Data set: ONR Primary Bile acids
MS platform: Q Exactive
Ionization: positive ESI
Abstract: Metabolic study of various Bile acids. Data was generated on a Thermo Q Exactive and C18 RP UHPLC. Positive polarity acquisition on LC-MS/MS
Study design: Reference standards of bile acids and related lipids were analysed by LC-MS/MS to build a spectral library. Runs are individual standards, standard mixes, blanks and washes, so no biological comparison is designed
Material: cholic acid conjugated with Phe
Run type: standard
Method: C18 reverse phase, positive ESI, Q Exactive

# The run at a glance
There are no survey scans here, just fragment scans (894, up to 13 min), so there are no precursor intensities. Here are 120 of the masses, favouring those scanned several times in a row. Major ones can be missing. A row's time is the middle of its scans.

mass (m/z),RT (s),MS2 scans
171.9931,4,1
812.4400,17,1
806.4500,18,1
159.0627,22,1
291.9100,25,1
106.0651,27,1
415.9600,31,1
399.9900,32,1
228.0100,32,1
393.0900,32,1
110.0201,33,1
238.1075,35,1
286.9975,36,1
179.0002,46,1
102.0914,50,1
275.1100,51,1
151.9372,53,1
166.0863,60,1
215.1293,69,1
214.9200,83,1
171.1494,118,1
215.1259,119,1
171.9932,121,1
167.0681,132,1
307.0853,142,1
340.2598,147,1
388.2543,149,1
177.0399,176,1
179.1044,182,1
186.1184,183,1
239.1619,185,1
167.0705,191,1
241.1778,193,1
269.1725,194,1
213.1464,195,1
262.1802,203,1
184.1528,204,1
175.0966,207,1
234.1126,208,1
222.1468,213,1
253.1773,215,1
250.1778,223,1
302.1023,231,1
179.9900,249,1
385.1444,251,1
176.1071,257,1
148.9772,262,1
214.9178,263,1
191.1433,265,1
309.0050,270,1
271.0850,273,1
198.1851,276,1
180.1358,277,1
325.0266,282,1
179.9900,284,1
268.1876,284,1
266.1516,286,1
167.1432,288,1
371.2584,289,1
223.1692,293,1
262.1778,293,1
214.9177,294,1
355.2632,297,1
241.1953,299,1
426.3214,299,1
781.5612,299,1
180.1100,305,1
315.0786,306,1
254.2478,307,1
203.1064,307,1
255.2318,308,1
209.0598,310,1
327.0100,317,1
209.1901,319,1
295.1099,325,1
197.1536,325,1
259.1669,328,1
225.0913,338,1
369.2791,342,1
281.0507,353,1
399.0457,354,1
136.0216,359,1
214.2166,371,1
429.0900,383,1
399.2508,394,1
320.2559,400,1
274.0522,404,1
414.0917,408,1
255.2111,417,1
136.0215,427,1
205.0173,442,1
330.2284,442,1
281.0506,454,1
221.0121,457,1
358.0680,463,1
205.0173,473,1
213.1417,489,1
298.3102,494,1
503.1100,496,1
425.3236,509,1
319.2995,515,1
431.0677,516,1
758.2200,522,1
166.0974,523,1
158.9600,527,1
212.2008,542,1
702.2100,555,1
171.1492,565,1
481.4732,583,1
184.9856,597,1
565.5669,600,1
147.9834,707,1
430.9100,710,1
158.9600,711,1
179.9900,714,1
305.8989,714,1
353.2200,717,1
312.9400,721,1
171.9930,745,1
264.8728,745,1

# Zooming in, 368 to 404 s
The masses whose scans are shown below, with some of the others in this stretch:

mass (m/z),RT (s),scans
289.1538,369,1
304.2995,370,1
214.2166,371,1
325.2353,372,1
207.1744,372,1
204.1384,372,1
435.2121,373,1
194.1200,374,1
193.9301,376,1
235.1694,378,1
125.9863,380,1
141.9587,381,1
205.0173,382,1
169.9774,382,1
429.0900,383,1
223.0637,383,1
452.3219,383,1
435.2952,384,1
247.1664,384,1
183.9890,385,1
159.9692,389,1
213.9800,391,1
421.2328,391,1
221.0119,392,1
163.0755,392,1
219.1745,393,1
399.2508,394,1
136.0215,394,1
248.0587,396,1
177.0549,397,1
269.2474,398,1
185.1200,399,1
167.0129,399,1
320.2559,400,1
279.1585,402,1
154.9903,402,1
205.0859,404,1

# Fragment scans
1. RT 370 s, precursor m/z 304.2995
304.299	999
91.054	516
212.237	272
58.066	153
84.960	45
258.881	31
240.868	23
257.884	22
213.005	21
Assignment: Tentative composition C21H38N+. The call may need more than this one scan.
Peaks:
- m/z 58.066 C3H8N+
- m/z 91.054 C7H7+
- m/z 212.237 C14H30N+ (C7H8 lost)
- m/z 304.299 precursor
Ranked candidates for C21H38N [M]+:
- Benzododecinium, CCCCCCCCCCCC[N+](C)(C)Cc1ccccc1 (0.54)
- none of these (0.46)

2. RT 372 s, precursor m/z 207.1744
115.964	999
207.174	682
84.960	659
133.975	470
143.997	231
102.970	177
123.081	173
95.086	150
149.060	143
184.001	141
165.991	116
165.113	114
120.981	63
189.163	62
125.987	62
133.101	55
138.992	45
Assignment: Tentative composition C14H23O+. The call may need more than this one scan. Much of the strong signal is not assigned to this ion.

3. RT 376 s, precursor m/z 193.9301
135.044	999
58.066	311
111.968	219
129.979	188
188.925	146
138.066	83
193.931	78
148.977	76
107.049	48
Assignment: Formula: undetermined. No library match.

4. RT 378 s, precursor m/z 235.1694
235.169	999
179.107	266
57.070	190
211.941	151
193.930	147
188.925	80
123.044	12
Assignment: Likely formula C15H22O2 ([M+H]+, ion C15H23O2+).
Peaks:
- m/z 57.070 C4H9+
- m/z 123.044 C7H7O2+
- m/z 179.107 C11H15O2+ (C4H8 lost)
- m/z 235.169 precursor
Ranked candidates for C15H22O2 [M+H]+:
- 3,5-Ditert-butyl-4-hydroxybenzaldehyde, CC(C)(C)c1cc(C=O)cc(C(C)(C)C)c1O (0.21)
- 3,5-Di-tert-butylsalicylaldehyde, CC(C)(C)c1cc(C=O)c(O)c(C(C)(C)C)c1 (0.13)
- 3,5-Di-tert-butylbenzoic acid, CC(C)(C)c1cc(C(=O)O)cc(C(C)(C)C)c1 (0.06)
- none of these (0.60)

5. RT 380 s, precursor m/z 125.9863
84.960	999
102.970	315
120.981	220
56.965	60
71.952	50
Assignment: Probably not a sample metabolite as such: calcium adduct ion, CaC3H4NO2+.

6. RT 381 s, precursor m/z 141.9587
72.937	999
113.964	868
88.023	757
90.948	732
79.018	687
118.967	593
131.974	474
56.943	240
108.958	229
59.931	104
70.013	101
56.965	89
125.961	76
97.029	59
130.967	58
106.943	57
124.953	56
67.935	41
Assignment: Reads as inorganic or metal-containing ion.

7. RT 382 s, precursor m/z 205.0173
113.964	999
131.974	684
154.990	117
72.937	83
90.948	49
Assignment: Reads as inorganic or metal-containing ion.

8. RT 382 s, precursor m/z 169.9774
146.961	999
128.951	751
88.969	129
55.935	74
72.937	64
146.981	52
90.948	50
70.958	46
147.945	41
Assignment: Reads as inorganic or metal-containing ion.

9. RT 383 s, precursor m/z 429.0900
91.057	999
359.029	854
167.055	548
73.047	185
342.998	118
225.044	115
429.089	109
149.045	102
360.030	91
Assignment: Reads as siloxane background ion.

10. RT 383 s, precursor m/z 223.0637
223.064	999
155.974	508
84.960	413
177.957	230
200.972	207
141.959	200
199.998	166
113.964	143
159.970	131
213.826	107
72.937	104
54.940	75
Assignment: Reads as inorganic or metal-containing ion.

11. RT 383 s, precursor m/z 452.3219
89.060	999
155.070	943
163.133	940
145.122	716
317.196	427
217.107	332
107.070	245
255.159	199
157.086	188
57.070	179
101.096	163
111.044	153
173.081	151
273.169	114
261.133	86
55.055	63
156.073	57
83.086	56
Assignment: [M+NH4]+ of C22H42O8, probably Bis[2-(2-butoxyethoxy)ethyl] hexandioate, CCCCOCCOCCOC(=O)CCCCC(=O)OCCOCCOCCCC.
Peaks:
- m/z 55.055 C4H7+
- m/z 57.070 C4H9+
- m/z 83.086 C6H11+
- m/z 89.060 C4H9O2+
- m/z 101.096 C6H13O+
- m/z 107.070 C4H11O3+
- m/z 111.044 C6H7O2+
- m/z 145.122 C8H17O2+
- m/z 155.070 C8H11O3+
- m/z 157.086 C8H13O3+
- m/z 163.133 C8H19O3+
- m/z 173.081 C8H13O4+
- m/z 217.107 C10H17O5+
Ranked candidates for C22H42O8 [M+NH4]+:
- Bis[2-(2-butoxyethoxy)ethyl] hexandioate, CCCCOCCOCCOC(=O)CCCCC(=O)OCCOCCOCCCC (0.71)
- bis[2-(2-butoxyethoxy)ethyl] 2-propylpropanedioate, CCCCOCCOCCOC(=O)C(CCC)C(=O)OCCOCCOCCCC (0.03)
- none of these (0.26)

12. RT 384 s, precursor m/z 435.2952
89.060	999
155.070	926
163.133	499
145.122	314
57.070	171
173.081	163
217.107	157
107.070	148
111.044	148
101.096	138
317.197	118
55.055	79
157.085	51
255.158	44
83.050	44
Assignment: Elutes with scan 11, and together they fit one molecule, C22H42O8, as [M+NH4]+ there and [M+H]+ here. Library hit: Bis[2-(2-butoxyethoxy)ethyl] hexandioate; C22H42O8; [M+H]+; CCCCOCCOCCOC(=O)CCCCC(=O)OCCOCCOCCCC. No standard was run, so an isomer is possible.
Peaks:
- m/z 55.055 C4H7+
- m/z 57.070 C4H9+
- m/z 83.050 C5H7O+
- m/z 89.060 C4H9O2+
- m/z 101.096 C6H13O+
- m/z 107.070 C4H11O3+
- m/z 111.044 C6H7O2+
- m/z 145.122 C8H17O2+
- m/z 155.070 C8H11O3+
- m/z 157.085 C8H13O3+
- m/z 163.133 C8H19O3+
- m/z 173.081 C8H13O4+
- m/z 217.107 C10H17O5+
- m/z 317.197 C16H29O6+

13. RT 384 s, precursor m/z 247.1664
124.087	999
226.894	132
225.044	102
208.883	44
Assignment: Possibly a dimer of the ion at 124.087. Formula: undetermined. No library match.

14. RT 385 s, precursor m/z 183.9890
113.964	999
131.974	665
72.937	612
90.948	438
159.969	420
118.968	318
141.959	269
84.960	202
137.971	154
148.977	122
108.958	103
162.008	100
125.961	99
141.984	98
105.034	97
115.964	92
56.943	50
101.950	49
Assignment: Reads as inorganic or metal-containing ion.

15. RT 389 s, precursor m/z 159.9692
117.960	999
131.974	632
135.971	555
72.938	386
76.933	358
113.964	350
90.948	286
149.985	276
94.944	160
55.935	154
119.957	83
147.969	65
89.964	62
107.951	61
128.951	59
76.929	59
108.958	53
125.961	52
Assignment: Reads as inorganic or metal-containing ion.

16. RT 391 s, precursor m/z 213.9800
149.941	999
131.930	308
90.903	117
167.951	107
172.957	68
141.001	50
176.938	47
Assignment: Reads as inorganic or metal-containing ion.

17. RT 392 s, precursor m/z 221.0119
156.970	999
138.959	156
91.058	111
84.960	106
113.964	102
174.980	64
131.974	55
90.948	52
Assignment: Reads as inorganic or metal-containing ion.

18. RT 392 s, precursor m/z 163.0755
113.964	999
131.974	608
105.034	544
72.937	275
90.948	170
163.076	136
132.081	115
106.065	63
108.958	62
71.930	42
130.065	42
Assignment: Ion formula C10H11O2+; adduct and structure open. Much of the strong signal is not assigned to this ion.

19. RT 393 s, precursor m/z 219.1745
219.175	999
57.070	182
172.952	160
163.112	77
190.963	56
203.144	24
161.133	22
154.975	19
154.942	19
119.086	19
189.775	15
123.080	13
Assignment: Likely formula C15H22O ([M+H]+, ion C15H23O+).
Peaks:
- m/z 57.070 C4H9+
- m/z 119.086 C9H11+
- m/z 123.080 C8H11O+ (C7H12 lost)
- m/z 161.133 C12H17+ (C3H6O lost)
- m/z 163.112 C11H15O+ (C4H8 lost)
- m/z 203.144 C14H19O+ (CH4 lost)
- m/z 219.175 precursor
Ranked candidates for C15H22O [M+H]+:
- 3,5-Di-tert-butylbenzaldehyde, CC(C)(C)c1cc(C=O)cc(C(C)(C)C)c1 (0.40)
- none of these (0.60)

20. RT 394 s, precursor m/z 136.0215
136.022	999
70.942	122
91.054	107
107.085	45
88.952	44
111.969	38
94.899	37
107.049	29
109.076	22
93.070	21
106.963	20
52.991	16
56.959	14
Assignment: Formula: undetermined. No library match.

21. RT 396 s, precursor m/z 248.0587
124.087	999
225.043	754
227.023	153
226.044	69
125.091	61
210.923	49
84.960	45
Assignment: Reads as siloxane background ion.

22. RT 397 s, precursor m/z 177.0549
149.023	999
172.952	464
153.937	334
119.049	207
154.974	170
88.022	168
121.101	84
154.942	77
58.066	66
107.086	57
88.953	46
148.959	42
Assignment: Likely formula C10H8O3 ([M+H]+, ion C10H9O3+). A better scan would help confirm this.
Peaks:
- m/z 119.049 C8H7O+ (C2H2O2 lost)
- m/z 149.023 C8H5O3+ (C2H4 lost)
Ranked candidates:
- Monoethyl phthalate, CCOC(=O)c1ccccc1C(=O)O as [M+H-H2O]+ (0.04)
- 7,8-dihydrocyclopenta[g][1,3]benzodioxol-6-one, O=C1CCc2c1ccc1c2OCO1 as [M+H]+ (0.04)
- 6,7-dihydrocyclopenta[g][1,3]benzodioxol-8-one, O=C1CCc2ccc3c(c21)OCO3 as [M+H]+ (0.04)
- none of these (0.88)

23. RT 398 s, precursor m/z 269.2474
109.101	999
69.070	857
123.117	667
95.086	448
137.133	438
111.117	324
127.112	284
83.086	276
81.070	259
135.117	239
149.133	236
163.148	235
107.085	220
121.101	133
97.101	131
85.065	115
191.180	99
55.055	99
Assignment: Likely formula C17H32O2 ([M+H]+, ion C17H33O2+).
Peaks:
- m/z 55.055 C4H7+
- m/z 69.070 C5H9+
- m/z 81.070 C6H9+
- m/z 83.086 C6H11+
- m/z 85.065 C5H9O+
- m/z 95.086 C7H11+
- m/z 97.101 C7H13+
- m/z 107.085 C8H11+
- m/z 109.101 C8H13+
- m/z 111.117 C8H15+
- m/z 121.101 C9H13+
- m/z 123.117 C9H15+
- m/z 127.112 C8H15O+
- m/z 135.117 C10H15+
- m/z 137.133 C10H17+
- m/z 191.180 C14H23+
Ranked candidates for C17H32O2 [M+H]+:
- CC(O)CC1C(C)(O)CCC2C(C)(C)CCCC21C (0.16)
- none of these (0.84)

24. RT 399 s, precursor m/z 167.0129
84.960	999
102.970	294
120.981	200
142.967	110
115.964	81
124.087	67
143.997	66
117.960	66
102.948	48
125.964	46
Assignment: Reads as inorganic or metal-containing ion.

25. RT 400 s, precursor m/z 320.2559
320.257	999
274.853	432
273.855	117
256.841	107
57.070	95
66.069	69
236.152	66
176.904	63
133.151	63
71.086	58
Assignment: Formula: undetermined. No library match.

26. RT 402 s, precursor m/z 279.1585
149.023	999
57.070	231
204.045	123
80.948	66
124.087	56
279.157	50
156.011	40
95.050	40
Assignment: Candidate ion formulas, none certain: C16H23O4+ 0.38. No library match.

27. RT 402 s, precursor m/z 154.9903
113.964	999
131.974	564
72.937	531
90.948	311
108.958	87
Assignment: Reads as inorganic or metal-containing ion.

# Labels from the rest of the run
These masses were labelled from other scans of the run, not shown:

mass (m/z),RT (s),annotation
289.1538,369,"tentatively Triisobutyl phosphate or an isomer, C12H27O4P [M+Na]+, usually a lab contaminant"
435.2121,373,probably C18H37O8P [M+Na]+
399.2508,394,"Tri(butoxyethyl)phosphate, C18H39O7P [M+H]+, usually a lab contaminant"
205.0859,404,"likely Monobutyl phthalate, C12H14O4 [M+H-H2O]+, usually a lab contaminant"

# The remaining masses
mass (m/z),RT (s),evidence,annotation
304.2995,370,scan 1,tentatively C21H38N+
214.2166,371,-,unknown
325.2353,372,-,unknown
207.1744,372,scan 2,tentatively C14H23O+ (the spectrum may be mixed)
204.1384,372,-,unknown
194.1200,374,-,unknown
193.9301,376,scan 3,unknown
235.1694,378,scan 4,probably C15H22O2 [M+H]+
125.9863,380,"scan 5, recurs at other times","probably a calcium adduct ion (perhaps background, or a peak's tail)"
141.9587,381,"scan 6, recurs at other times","probably an inorganic or metal-containing ion (perhaps background, or a peak's tail)"
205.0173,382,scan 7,probably an inorganic or metal-containing ion
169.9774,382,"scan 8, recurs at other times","probably an inorganic or metal-containing ion (perhaps background, or a peak's tail)"
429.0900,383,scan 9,probably a siloxane background ion
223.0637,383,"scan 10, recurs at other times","probably an inorganic or metal-containing ion (perhaps background, or a peak's tail)"
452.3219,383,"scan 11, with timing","probably [M+NH4]+ of the molecule that gives 435.2952 (putatively Bis[2-(2-butoxyethoxy)ethyl] hexandioate), usually a lab contaminant"
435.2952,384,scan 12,"putatively Bis[2-(2-butoxyethoxy)ethyl] hexandioate, C22H42O8 [M+H]+, usually a lab contaminant"
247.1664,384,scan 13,unknown
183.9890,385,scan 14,probably an inorganic or metal-containing ion
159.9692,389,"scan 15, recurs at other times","probably an inorganic or metal-containing ion (perhaps background, or a peak's tail)"
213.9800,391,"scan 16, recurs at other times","probably an inorganic or metal-containing ion (perhaps background, or a peak's tail)"
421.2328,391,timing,"probably [M+Na]+ of the molecule that gives 399.2508 (Tri(butoxyethyl)phosphate), usually a lab contaminant"
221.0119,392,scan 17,probably an inorganic or metal-containing ion
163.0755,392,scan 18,probably C10H11O2+ (the spectrum may be mixed)
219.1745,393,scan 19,probably C15H22O [M+H]+
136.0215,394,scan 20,unknown
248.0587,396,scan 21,probably a siloxane background ion
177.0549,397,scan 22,probably C10H8O3 [M+H]+
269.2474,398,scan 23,probably C17H32O2 [M+H]+
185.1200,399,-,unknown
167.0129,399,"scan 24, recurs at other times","probably an inorganic or metal-containing ion (perhaps background, or a peak's tail)"
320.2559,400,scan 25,unknown
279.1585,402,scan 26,unknown
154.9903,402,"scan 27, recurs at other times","probably an inorganic or metal-containing ion (perhaps background, or a peak's tail)"

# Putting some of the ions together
- At 384 s, 2 masses probably come from one molecule, putatively Bis[2-(2-butoxyethoxy)ethyl] hexandioate (C22H42O8), usually a lab contaminant: 435.2952 [M+H]+ and 452.3219 [M+NH4]+.
- At 394 s, 2 masses probably come from one molecule, Tri(butoxyethyl)phosphate (C18H39O7P), usually a lab contaminant: 399.2508 [M+H]+ and 421.2328 [M+Na]+.